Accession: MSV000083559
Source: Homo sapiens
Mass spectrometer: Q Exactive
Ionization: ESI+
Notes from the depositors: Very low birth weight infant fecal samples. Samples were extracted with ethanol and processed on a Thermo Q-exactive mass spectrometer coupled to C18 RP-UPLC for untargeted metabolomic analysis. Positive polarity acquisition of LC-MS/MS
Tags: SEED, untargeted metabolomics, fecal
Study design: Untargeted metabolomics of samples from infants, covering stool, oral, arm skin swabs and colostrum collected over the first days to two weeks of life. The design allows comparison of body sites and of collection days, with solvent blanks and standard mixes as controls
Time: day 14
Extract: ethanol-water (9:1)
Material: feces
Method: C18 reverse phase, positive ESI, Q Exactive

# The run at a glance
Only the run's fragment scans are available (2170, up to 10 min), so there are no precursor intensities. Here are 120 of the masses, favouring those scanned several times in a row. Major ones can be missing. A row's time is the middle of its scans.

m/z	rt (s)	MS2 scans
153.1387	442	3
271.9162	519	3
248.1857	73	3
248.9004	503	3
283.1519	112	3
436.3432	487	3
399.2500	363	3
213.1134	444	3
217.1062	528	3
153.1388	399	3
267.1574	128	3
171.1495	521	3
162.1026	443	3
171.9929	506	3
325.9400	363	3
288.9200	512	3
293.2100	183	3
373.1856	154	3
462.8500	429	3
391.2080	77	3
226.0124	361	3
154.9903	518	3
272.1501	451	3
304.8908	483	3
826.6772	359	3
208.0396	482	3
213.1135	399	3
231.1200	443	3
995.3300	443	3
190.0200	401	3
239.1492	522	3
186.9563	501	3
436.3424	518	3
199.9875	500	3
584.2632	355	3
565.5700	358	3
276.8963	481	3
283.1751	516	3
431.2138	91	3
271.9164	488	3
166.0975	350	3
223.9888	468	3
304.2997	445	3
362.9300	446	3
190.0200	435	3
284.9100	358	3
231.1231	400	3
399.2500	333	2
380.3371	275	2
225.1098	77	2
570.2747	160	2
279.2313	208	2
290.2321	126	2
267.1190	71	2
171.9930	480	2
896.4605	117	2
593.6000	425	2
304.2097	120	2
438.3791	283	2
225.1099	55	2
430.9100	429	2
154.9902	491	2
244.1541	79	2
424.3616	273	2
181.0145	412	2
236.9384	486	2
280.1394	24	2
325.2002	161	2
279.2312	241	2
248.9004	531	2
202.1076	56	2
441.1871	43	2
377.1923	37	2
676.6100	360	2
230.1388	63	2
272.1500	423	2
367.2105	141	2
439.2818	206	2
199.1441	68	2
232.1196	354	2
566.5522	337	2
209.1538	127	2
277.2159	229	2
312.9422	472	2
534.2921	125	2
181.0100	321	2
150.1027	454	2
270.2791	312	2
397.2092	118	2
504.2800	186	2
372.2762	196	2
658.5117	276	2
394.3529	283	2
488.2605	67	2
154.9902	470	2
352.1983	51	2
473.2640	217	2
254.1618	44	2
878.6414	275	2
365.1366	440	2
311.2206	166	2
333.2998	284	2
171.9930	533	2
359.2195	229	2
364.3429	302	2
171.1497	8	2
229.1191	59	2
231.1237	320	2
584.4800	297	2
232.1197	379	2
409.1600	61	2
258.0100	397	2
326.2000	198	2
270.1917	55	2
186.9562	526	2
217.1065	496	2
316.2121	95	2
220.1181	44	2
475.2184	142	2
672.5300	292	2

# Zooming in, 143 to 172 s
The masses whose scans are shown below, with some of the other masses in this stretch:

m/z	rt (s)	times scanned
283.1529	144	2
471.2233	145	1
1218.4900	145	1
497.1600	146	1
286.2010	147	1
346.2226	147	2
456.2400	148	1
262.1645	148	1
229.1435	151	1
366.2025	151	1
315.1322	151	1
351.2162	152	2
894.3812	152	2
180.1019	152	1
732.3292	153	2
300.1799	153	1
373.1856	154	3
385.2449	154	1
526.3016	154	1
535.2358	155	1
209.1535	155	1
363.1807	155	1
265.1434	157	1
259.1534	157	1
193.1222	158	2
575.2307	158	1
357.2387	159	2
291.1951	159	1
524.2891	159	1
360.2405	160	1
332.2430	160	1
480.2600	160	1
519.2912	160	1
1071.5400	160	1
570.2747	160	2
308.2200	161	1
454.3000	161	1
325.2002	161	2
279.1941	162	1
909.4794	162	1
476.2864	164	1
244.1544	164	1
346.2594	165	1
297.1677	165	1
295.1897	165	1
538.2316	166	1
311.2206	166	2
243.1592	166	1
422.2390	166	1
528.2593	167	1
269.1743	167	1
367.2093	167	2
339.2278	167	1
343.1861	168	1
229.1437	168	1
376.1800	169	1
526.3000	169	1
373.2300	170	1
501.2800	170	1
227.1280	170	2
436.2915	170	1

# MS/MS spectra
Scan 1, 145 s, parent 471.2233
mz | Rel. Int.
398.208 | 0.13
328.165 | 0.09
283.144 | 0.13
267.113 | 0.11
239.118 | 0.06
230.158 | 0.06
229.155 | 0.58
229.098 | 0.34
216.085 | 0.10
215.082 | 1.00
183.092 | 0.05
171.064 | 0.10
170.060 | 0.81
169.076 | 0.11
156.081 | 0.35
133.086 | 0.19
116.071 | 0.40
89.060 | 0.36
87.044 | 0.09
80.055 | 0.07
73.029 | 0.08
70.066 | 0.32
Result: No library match. Formula: undetermined. Low-mass fragments fit 156.081 C11H10N+, 116.071 C5H10NO2+, 89.060 C4H9O2+, 87.044 C4H7O2+, 73.029 C3H5O2+, 70.066 C4H8N+.

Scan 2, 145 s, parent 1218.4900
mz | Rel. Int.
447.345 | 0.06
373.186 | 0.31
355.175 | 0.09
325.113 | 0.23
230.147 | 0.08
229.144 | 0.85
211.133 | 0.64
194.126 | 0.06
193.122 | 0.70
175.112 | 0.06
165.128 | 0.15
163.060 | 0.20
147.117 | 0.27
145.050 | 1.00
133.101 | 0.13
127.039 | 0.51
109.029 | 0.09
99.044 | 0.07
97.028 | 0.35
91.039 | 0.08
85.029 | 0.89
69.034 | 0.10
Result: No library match. Formula: undetermined. Low-mass fragments fit 147.117 C11H15+, 133.101 C10H13+, 91.039 C3H7O3+, 85.029 C4H5O2+, 69.034 C4H5O+.

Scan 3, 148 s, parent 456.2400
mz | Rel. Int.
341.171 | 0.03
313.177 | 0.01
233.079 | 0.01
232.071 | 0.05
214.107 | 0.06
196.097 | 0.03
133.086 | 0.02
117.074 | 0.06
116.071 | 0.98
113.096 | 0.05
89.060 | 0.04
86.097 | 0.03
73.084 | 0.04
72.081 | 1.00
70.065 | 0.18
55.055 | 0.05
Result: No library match. Candidate ion formulas, none certain: C21H39NNaO6S+, score 0.13. Low-mass fragments fit 116.071 C5H10NO2+, 72.081 C4H10N+, 70.065 C4H8N+.

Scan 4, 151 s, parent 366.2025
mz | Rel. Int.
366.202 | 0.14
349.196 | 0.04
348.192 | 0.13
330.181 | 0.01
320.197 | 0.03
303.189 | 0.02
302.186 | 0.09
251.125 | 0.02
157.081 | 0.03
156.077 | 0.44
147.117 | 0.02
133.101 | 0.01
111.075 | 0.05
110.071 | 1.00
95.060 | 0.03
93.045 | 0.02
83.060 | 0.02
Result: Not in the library, but it fragments like a known compound (CCCCCCCCCC(=O)N=C(Cc1c[nH]cn1)C(=O)O) offset by +58.0055 = +C2H2O2. So [M+H]+ of C18H27N3O5. Treat the relationship as a lead only.
Assigned peaks: 83.060 C4H7N2+ | 93.045 C5H5N2+ | 95.060 C5H7N2+ | 110.071 C5H8N3+ | 156.077 C6H10N3O2+ | 320.197 C17H26N3O3+ loss of CH2O2 | 348.192 C18H26N3O4+ loss of H2O | 366.202 C18H28N3O5+ precursor

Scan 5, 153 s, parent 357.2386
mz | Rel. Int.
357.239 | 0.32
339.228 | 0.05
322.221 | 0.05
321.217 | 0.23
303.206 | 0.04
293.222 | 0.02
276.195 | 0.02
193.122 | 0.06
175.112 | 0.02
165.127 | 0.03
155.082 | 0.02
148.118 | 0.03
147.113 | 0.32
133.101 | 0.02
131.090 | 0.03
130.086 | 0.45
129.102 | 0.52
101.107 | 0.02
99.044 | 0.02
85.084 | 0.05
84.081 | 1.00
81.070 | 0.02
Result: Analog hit: FA 10:1 amide of lysine | [M+H]+ | delta +58.0055 | +C2H2O2. Likely C18H32N2O5, observed as [M+H]+. The scaffold is a hypothesis.
Assigned peaks: 81.070 C6H9+ | 84.081 C5H10N+ | 101.107 C5H13N2+ | 129.102 C6H13N2O+ | 130.086 C6H12NO2+ | 147.113 C6H15N2O2+ | 193.122 C12H17O2+ | 321.217 C18H29N2O3+ loss of 2 H2O | 339.228 C18H31N2O4+ loss of H2O | 357.239 C18H33N2O5+ precursor

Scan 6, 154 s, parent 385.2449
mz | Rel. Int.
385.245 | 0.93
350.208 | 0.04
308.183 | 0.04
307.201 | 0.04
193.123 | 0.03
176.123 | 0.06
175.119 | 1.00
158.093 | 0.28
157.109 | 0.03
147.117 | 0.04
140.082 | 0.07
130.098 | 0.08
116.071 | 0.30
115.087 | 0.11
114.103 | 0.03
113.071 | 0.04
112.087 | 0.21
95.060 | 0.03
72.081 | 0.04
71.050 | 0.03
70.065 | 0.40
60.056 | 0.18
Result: C18H33N4O5+; most likely C18H32N4O5 as [M+H]+. No structure assigned. (p = 0.97). Class: Carboxylic acids and derivatives.
Assigned peaks: 70.065 C4H8N+ | 112.087 C5H10N3+ | 113.071 C5H9N2O+ | 115.087 C5H11N2O+ | 116.071 C5H10NO2+ | 130.098 C5H12N3O+ | 140.082 C6H10N3O+ | 158.093 C6H12N3O2+ | 175.119 C6H15N4O2+ | 350.208 C18H28N3O4+ loss of H2O + NH3 | 385.245 C18H33N4O5+ precursor

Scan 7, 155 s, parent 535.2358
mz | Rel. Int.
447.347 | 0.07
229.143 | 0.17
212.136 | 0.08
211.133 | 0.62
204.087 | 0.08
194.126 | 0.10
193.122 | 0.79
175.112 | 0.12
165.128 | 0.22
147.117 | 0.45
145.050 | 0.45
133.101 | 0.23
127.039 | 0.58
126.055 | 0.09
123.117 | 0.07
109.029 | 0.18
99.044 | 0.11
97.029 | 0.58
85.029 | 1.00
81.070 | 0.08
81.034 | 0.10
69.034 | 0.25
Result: Ion formula C24H39O13+; adduct and structure open. (p = 0.99).
Assigned peaks: 69.034 C4H5O+ | 81.034 C5H5O+ | 81.070 C6H9+ | 85.029 C4H5O2+ | 97.029 C5H5O2+ | 99.044 C5H7O2+ | 109.029 C6H5O2+ | 123.117 C9H15+ | 127.039 C6H7O3+ | 133.101 C10H13+ | 145.050 C6H9O4+ | 147.117 C11H15+ | 165.128 C11H17O+ | 175.112 C12H15O+ | 193.122 C12H17O2+ | 211.133 C12H19O3+ | 229.143 C12H21O4+

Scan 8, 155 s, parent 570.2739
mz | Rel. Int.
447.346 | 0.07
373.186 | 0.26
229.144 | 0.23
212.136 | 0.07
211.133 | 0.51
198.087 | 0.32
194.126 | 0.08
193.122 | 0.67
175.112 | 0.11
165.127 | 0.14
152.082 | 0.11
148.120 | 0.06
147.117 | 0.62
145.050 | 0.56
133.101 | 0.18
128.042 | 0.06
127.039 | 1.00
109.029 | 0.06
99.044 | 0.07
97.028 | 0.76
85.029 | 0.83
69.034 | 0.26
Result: C24H44NO14+; most likely C24H40O14 as [M+NH4]+. No structure assigned. (p = 0.96).
Assigned peaks: 69.034 C4H5O+ | 85.029 C4H5O2+ | 97.028 C5H5O2+ | 99.044 C5H7O2+ | 109.029 C6H5O2+ | 127.039 C6H7O3+ | 133.101 C10H13+ | 145.050 C6H9O4+ | 147.117 C11H15+ | 165.127 C11H17O+ | 175.112 C12H15O+ | 193.122 C12H17O2+ | 211.133 C12H19O3+ | 229.144 C12H21O4+ | 373.186 C18H29O8+

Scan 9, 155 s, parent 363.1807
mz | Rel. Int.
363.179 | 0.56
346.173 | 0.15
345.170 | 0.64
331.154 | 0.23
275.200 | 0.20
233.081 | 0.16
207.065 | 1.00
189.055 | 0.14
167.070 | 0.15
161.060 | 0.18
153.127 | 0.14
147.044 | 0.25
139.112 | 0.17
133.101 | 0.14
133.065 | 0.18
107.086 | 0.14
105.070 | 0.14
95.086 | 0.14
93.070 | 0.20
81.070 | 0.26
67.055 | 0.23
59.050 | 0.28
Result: C20H27O6+; most likely C20H26O6 as [M+H]+. No structure assigned. (p = 0.84).
Assigned peaks: 59.050 C3H7O+ | 67.055 C5H7+ | 81.070 C6H9+ | 93.070 C7H9+ | 95.086 C7H11+ | 105.070 C8H9+ | 107.086 C8H11+ | 133.065 C9H9O+ | 133.101 C10H13+ | 139.112 C9H15O+ | 147.044 C9H7O2+ | 153.127 C10H17O+ | 161.060 C10H9O2+ | 167.070 C9H11O3+ | 189.055 C11H9O3+ | 207.065 C11H11O4+ | 233.081 C13H13O4+ | 275.200 C18H27O2+ loss of C2O4 | 331.154 C19H23O5+ loss of CH4O | 345.170 C20H25O5+ loss of H2O | 363.179 C20H27O6+ precursor

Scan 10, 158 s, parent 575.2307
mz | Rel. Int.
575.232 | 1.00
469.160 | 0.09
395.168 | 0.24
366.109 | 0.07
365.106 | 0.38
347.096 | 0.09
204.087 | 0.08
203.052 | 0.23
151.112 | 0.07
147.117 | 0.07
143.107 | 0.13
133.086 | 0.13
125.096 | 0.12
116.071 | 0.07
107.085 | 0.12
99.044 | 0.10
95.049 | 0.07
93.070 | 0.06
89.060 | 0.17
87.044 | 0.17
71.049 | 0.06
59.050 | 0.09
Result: Appears at about the same time as scan 8, and together they fit one molecule, C24H40O14, as [M+NH4]+ there and [M+Na]+ here. The ion is then C24H40NaO14+.
Assigned peaks: 59.050 C3H7O+ | 71.049 C4H7O+ | 87.044 C4H7O2+ | 89.060 C4H9O2+ | 93.070 C7H9+ | 95.049 C6H7O+ | 99.044 C5H7O2+ | 107.085 C8H11+ | 125.096 C8H13O+ | 133.086 C6H13O3+ | 143.107 C8H15O2+ | 147.117 C11H15+ | 151.112 C10H15O+ | 203.052 C6H12NaO6+ | 395.168 C18H28NaO8+ | 575.232 C24H40NaO14+ precursor

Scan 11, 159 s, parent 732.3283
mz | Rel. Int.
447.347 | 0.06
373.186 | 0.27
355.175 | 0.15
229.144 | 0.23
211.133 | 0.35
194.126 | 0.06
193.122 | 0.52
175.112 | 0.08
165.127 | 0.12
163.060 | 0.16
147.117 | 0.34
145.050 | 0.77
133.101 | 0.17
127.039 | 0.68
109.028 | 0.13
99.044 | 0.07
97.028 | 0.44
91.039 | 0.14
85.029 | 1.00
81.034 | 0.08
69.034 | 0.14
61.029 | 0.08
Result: C30H54NO19+; most likely C30H50O19 as [M+NH4]+. No structure assigned. (p = 0.95).
Assigned peaks: 61.029 C2H5O2+ | 69.034 C4H5O+ | 81.034 C5H5O+ | 85.029 C4H5O2+ | 91.039 C3H7O3+ | 97.028 C5H5O2+ | 99.044 C5H7O2+ | 109.028 C6H5O2+ | 127.039 C6H7O3+ | 133.101 C10H13+ | 145.050 C6H9O4+ | 147.117 C11H15+ | 163.060 C6H11O5+ | 165.127 C11H17O+ | 175.112 C12H15O+ | 193.122 C12H17O2+ | 211.133 C12H19O3+ | 229.144 C12H21O4+ | 355.175 C18H27O7+ | 373.186 C18H29O8+

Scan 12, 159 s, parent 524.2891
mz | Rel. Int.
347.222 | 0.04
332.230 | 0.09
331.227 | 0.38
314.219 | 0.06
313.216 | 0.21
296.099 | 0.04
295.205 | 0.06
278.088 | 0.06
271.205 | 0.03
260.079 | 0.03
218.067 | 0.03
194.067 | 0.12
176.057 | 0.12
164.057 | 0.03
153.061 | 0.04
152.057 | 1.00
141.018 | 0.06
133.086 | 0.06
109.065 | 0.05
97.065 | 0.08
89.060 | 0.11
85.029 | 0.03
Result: Best ion formula, uncertain: C27H42NO9+. This scan alone may not settle the call.

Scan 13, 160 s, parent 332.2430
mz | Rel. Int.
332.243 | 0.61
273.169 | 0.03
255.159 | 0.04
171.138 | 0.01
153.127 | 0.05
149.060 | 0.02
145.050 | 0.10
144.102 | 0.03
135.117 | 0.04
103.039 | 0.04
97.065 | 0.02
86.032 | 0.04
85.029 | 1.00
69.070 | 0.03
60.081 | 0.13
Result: [M+H]+ of CAR 10:0;O, C17H33NO5 (rule-based lipid annotation). Only the carbons, unsaturation and extra oxygens of the chain are known.
Assigned peaks: 60.081 C3H10N+ | 85.029 C4H5O2+ | 103.039 C4H7O3+ | 145.050 C6H9O4+ | 153.127 C10H17O+ | 332.243 C17H34NO5+ precursor

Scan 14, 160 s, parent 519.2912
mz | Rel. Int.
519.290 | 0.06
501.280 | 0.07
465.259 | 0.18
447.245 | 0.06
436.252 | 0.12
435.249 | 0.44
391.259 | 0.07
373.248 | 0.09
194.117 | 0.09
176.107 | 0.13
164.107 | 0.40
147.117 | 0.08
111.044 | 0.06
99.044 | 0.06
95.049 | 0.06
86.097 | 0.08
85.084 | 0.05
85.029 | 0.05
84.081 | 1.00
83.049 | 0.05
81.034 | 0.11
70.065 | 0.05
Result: C24H43N2O10+; most likely C24H42N2O10 as [M+H]+. No structure assigned. (p = 0.92).
Assigned peaks: 70.065 C4H8N+ | 81.034 C5H5O+ | 83.049 C5H7O+ | 84.081 C5H10N+ | 85.029 C4H5O2+ | 86.097 C5H12N+ | 95.049 C6H7O+ | 99.044 C5H7O2+ | 111.044 C6H7O2+ | 147.117 C11H15+ | 164.107 C10H14NO+ | 176.107 C11H14NO+ | 373.248 C22H33N2O3+ | 391.259 C22H35N2O4+ | 435.249 C23H35N2O6+ | 465.259 C24H37N2O7+ loss of 3 H2O | 501.280 C24H41N2O9+ loss of H2O | 519.290 C24H43N2O10+ precursor

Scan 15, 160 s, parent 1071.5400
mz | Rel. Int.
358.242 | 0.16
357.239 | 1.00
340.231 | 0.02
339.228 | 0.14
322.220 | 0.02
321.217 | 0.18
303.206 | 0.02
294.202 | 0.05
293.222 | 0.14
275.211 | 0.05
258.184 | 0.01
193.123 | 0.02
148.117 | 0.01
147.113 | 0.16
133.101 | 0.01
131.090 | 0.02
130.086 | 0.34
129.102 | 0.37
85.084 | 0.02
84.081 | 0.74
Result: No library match. Formula: undetermined. Low-mass fragments fit 147.113 C6H15N2O2+, 84.081 C5H10N+.

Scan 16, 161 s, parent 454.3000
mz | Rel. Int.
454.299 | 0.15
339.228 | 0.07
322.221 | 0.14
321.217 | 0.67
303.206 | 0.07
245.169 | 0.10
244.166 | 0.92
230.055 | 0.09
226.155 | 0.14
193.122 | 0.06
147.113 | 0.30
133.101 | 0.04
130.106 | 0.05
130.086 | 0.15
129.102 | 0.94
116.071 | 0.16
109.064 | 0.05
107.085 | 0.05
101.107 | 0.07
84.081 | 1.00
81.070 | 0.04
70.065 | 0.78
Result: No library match. Formula: undetermined. Low-mass fragments fit 147.113 C6H15N2O2+, 116.071 C5H10NO2+, 101.107 C5H13N2+, 84.081 C5H10N+, 70.065 C4H8N+.

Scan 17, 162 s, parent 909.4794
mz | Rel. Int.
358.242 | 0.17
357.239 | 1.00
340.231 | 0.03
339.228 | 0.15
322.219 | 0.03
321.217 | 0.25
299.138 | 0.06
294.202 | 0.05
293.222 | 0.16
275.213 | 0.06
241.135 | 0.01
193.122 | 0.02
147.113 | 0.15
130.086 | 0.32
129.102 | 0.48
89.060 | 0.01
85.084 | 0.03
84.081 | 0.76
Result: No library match. Formula: undetermined. Low-mass fragments fit 147.113 C6H15N2O2+, 84.081 C5H10N+.

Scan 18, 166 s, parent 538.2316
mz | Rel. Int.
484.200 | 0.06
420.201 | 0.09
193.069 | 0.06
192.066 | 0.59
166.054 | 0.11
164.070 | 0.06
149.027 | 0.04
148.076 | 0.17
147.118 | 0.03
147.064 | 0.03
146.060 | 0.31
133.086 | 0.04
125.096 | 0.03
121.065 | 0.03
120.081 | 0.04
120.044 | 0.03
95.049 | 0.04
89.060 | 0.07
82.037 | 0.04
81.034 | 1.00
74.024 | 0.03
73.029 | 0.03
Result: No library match. Formula: undetermined. Low-mass fragments fit 89.060 C4H9O2+, 81.034 C5H5O+.

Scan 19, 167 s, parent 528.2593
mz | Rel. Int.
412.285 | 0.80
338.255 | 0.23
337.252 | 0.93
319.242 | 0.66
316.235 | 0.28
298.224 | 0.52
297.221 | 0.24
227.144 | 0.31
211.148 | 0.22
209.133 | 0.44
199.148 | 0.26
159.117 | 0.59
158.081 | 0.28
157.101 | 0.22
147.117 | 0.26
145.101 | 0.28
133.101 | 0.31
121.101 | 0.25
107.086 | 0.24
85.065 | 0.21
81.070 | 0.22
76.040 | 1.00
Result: Ion formula C26H42NO8S+; adduct and structure open. (p = 1.00).
Assigned peaks: 76.040 C2H6NO2+ | 81.070 C6H9+ | 85.065 C5H9O+ | 107.086 C8H11+ | 121.101 C9H13+ | 133.101 C10H13+ | 145.101 C11H13+ | 147.117 C11H15+ | 157.101 C12H13+ | 158.081 C7H12NO3+ | 159.117 C12H15+ | 199.148 C15H19+ | 209.133 C16H17+ | 211.148 C16H19+ | 227.144 C16H19O+ | 297.221 C21H29O+ | 319.242 C24H31+ | 337.252 C24H33O+

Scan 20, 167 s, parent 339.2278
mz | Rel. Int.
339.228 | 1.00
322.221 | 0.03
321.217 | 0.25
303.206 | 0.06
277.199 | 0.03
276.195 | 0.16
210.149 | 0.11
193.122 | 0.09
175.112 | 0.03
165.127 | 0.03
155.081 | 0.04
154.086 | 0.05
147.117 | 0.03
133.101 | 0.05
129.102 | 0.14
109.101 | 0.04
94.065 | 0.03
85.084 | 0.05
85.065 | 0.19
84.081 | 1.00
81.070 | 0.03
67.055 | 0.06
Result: Ion formula C18H31N2O4+; adduct and structure open. (p = 0.99).
Assigned peaks: 67.055 C5H7+ | 84.081 C5H10N+ | 85.065 C5H9O+ | 129.102 C6H13N2O+ | 133.101 C10H13+ | 154.086 C8H12NO2+ | 155.081 C7H11N2O2+ | 193.122 C12H17O2+ | 210.149 C12H20NO2+ | 276.195 C17H26NO2+ loss of CH5NO2 | 303.206 C18H27N2O2+ loss of 2 H2O | 321.217 C18H29N2O3+ loss of H2O | 339.228 C18H31N2O4+ precursor

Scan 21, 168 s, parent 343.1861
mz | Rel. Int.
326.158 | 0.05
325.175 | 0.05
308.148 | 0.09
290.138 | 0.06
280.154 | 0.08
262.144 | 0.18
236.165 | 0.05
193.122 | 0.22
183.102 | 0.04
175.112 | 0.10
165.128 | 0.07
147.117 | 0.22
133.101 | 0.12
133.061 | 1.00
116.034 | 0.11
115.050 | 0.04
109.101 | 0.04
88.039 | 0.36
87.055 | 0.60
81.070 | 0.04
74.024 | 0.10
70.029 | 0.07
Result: C16H27N2O6+; most likely C16H26N2O6 as [M+H]+. No structure assigned. (p = 0.98).
Assigned peaks: 70.029 C3H4NO+ | 74.024 C2H4NO2+ | 81.070 C6H9+ | 87.055 C3H7N2O+ | 88.039 C3H6NO2+ | 109.101 C8H13+ | 115.050 C4H7N2O2+ | 116.034 C4H6NO3+ | 133.061 C4H9N2O3+ | 133.101 C10H13+ | 147.117 C11H15+ | 165.128 C11H17O+ | 175.112 C12H15O+ | 183.102 C10H15O3+ | 193.122 C12H17O2+ | 236.165 C14H22NO2+ | 262.144 C15H20NO3+ | 280.154 C15H22NO4+ loss of CH5NO2 | 290.138 C16H20NO4+ loss of 2 H2O + NH3 | 308.148 C16H22NO5+ loss of H2O + NH3 | 325.175 C16H25N2O5+ loss of H2O | 326.158 C16H24NO6+ loss of NH3

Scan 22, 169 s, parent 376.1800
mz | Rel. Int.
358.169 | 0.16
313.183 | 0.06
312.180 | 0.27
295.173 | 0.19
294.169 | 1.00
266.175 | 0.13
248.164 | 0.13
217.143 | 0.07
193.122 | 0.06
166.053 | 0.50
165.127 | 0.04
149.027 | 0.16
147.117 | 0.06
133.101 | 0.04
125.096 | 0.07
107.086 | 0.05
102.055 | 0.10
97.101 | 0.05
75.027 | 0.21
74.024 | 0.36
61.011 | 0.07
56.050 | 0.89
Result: C17H30NO6S+; most likely C17H29NO6S as [M+H]+. No structure assigned. (p = 0.95).
Assigned peaks: 56.050 C3H6N+ | 61.011 C2H5S+ | 74.024 C2H4NO2+ | 75.027 C3H7S+ | 97.101 C7H13+ | 102.055 C4H8NO2+ | 107.086 C8H11+ | 125.096 C8H13O+ | 133.101 C10H13+ | 147.117 C11H15+ | 149.027 C5H9O3S+ | 166.053 C5H12NO3S+ | 193.122 C12H17O2+ | 217.143 C11H21O4+ | 248.164 C15H22NO2+ | 266.175 C15H24NO3+ | 294.169 C16H24NO4+ | 312.180 C16H26NO5+ loss of CH4OS | 358.169 C17H28NO5S+ loss of H2O

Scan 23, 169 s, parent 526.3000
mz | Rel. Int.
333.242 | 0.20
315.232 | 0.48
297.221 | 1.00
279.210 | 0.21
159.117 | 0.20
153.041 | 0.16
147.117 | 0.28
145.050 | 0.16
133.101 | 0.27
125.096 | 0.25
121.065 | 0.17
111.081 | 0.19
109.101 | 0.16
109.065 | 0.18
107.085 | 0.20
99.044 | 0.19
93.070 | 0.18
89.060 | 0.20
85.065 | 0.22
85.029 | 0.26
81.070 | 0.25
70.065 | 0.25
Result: Best ion formula, uncertain: C27H44NO9+. (p = 0.59).
Assigned peaks: 81.070 C6H9+ | 85.029 C4H5O2+ | 85.065 C5H9O+ | 89.060 C4H9O2+ | 93.070 C7H9+ | 99.044 C5H7O2+ | 107.085 C8H11+ | 109.065 C7H9O+ | 109.101 C8H13+ | 111.081 C7H11O+ | 121.065 C8H9O+ | 125.096 C8H13O+ | 133.101 C10H13+ | 145.050 C6H9O4+ | 147.117 C11H15+ | 159.117 C12H15+ | 279.210 C21H27+ | 297.221 C21H29O+ | 315.232 C21H31O2+ | 333.242 C21H33O3+

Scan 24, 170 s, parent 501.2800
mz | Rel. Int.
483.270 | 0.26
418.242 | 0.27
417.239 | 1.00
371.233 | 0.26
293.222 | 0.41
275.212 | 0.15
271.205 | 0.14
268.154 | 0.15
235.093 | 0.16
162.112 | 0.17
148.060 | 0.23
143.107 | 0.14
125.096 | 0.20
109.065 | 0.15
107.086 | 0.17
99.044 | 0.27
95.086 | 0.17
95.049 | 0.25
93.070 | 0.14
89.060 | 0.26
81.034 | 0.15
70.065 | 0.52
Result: Best ion formula, uncertain: C24H41N2O9+. (p = 0.63).
Assigned peaks: 70.065 C4H8N+ | 81.034 C5H5O+ | 89.060 C4H9O2+ | 93.070 C7H9+ | 95.049 C6H7O+ | 95.086 C7H11+ | 99.044 C5H7O2+ | 107.086 C8H11+ | 109.065 C7H9O+ | 125.096 C8H13O+ | 143.107 C8H15O2+ | 148.060 C5H10NO4+ | 162.112 C7H16NO3+ | 235.093 C8H15N2O6+ | 268.154 C14H22NO4+ | 271.205 C19H27O+ | 275.212 C17H27N2O+ | 293.222 C17H29N2O2+ | 371.233 C22H31N2O3+ | 417.239 C23H33N2O5+ | 483.270 C24H39N2O8+ loss of H2O

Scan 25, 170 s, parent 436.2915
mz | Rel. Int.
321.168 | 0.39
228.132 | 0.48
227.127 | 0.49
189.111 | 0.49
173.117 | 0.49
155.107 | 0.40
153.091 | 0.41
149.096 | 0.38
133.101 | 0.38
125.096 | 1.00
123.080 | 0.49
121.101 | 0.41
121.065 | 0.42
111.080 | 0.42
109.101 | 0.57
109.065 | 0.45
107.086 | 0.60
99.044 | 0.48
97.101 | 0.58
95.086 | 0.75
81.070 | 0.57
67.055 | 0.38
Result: C21H42NO8+; most likely C21H38O8 as [M+NH4]+. No structure assigned. (p = 0.88).
Assigned peaks: 67.055 C5H7+ | 81.070 C6H9+ | 95.086 C7H11+ | 97.101 C7H13+ | 99.044 C5H7O2+ | 107.086 C8H11+ | 109.065 C7H9O+ | 109.101 C8H13+ | 111.080 C7H11O+ | 121.065 C8H9O+ | 121.101 C9H13+ | 123.080 C8H11O+ | 125.096 C8H13O+ | 133.101 C10H13+ | 149.096 C10H13O+ | 153.091 C9H13O2+ | 155.107 C9H15O2+ | 173.117 C9H17O3+ | 189.111 C9H17O4+ | 227.127 C12H19O4+

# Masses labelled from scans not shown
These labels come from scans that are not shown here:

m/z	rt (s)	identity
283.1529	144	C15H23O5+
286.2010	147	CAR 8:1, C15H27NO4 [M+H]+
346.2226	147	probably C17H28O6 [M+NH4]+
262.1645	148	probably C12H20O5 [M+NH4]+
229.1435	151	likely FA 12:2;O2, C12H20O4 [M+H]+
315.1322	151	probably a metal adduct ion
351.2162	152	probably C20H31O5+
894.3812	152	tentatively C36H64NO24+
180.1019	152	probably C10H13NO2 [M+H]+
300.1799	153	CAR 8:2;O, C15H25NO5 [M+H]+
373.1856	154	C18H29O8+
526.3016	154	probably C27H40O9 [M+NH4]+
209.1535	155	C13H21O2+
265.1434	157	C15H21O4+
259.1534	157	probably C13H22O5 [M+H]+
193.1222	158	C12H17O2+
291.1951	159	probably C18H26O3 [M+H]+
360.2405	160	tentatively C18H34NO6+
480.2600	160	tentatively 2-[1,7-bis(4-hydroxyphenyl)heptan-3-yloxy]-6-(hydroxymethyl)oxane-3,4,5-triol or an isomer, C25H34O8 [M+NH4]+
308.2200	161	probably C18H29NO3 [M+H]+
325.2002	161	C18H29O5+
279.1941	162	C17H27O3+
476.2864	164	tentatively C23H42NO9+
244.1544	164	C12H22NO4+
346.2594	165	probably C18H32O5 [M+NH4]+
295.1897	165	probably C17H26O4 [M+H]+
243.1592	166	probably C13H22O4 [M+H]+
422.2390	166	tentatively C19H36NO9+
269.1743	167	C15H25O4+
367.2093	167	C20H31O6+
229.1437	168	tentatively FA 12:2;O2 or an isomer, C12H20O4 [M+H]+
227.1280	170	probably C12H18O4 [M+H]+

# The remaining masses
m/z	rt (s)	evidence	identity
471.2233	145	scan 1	unknown
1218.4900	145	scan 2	unknown
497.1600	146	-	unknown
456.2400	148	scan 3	unknown
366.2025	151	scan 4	probably C18H27N3O5 [M+H]+
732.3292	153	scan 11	probably C30H50O19 [M+NH4]+
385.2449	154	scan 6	probably C18H32N4O5 [M+H]+
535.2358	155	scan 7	C24H39O13+
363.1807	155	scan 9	probably C20H26O6 [M+H]+
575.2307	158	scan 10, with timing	probably [M+Na]+ of the molecule that gives 570.2747 (C24H40O14)
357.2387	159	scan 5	probably C18H32N2O5 [M+H]+
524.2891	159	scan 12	tentatively C27H42NO9+
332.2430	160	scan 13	CAR 10:0;O, C17H33NO5 [M+H]+
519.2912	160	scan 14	probably C24H42N2O10 [M+H]+
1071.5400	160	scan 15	unknown
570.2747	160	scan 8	probably C24H40O14 [M+NH4]+
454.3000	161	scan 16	unknown
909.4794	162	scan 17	unknown
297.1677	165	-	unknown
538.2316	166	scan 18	unknown
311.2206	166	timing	probably [M+H-H2O]+ of the molecule that gives 346.2594 (C18H32O5)
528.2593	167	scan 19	C26H42NO8S+
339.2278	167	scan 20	C18H31N2O4+
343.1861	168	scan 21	probably C16H26N2O6 [M+H]+
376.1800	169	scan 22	probably C17H29NO6S [M+H]+
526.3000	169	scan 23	tentatively C27H44NO9+
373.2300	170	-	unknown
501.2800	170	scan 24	tentatively C24H41N2O9+
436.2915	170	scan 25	probably C21H38O8 [M+NH4]+

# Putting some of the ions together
- At 160 s, 2 masses probably come from one molecule, C24H40O14: 570.2747 [M+NH4]+ and 575.2307 [M+Na]+.
- At 165 s, 2 masses probably come from one molecule, C18H32O5: 346.2594 [M+NH4]+ and 311.2206 [M+H-H2O]+.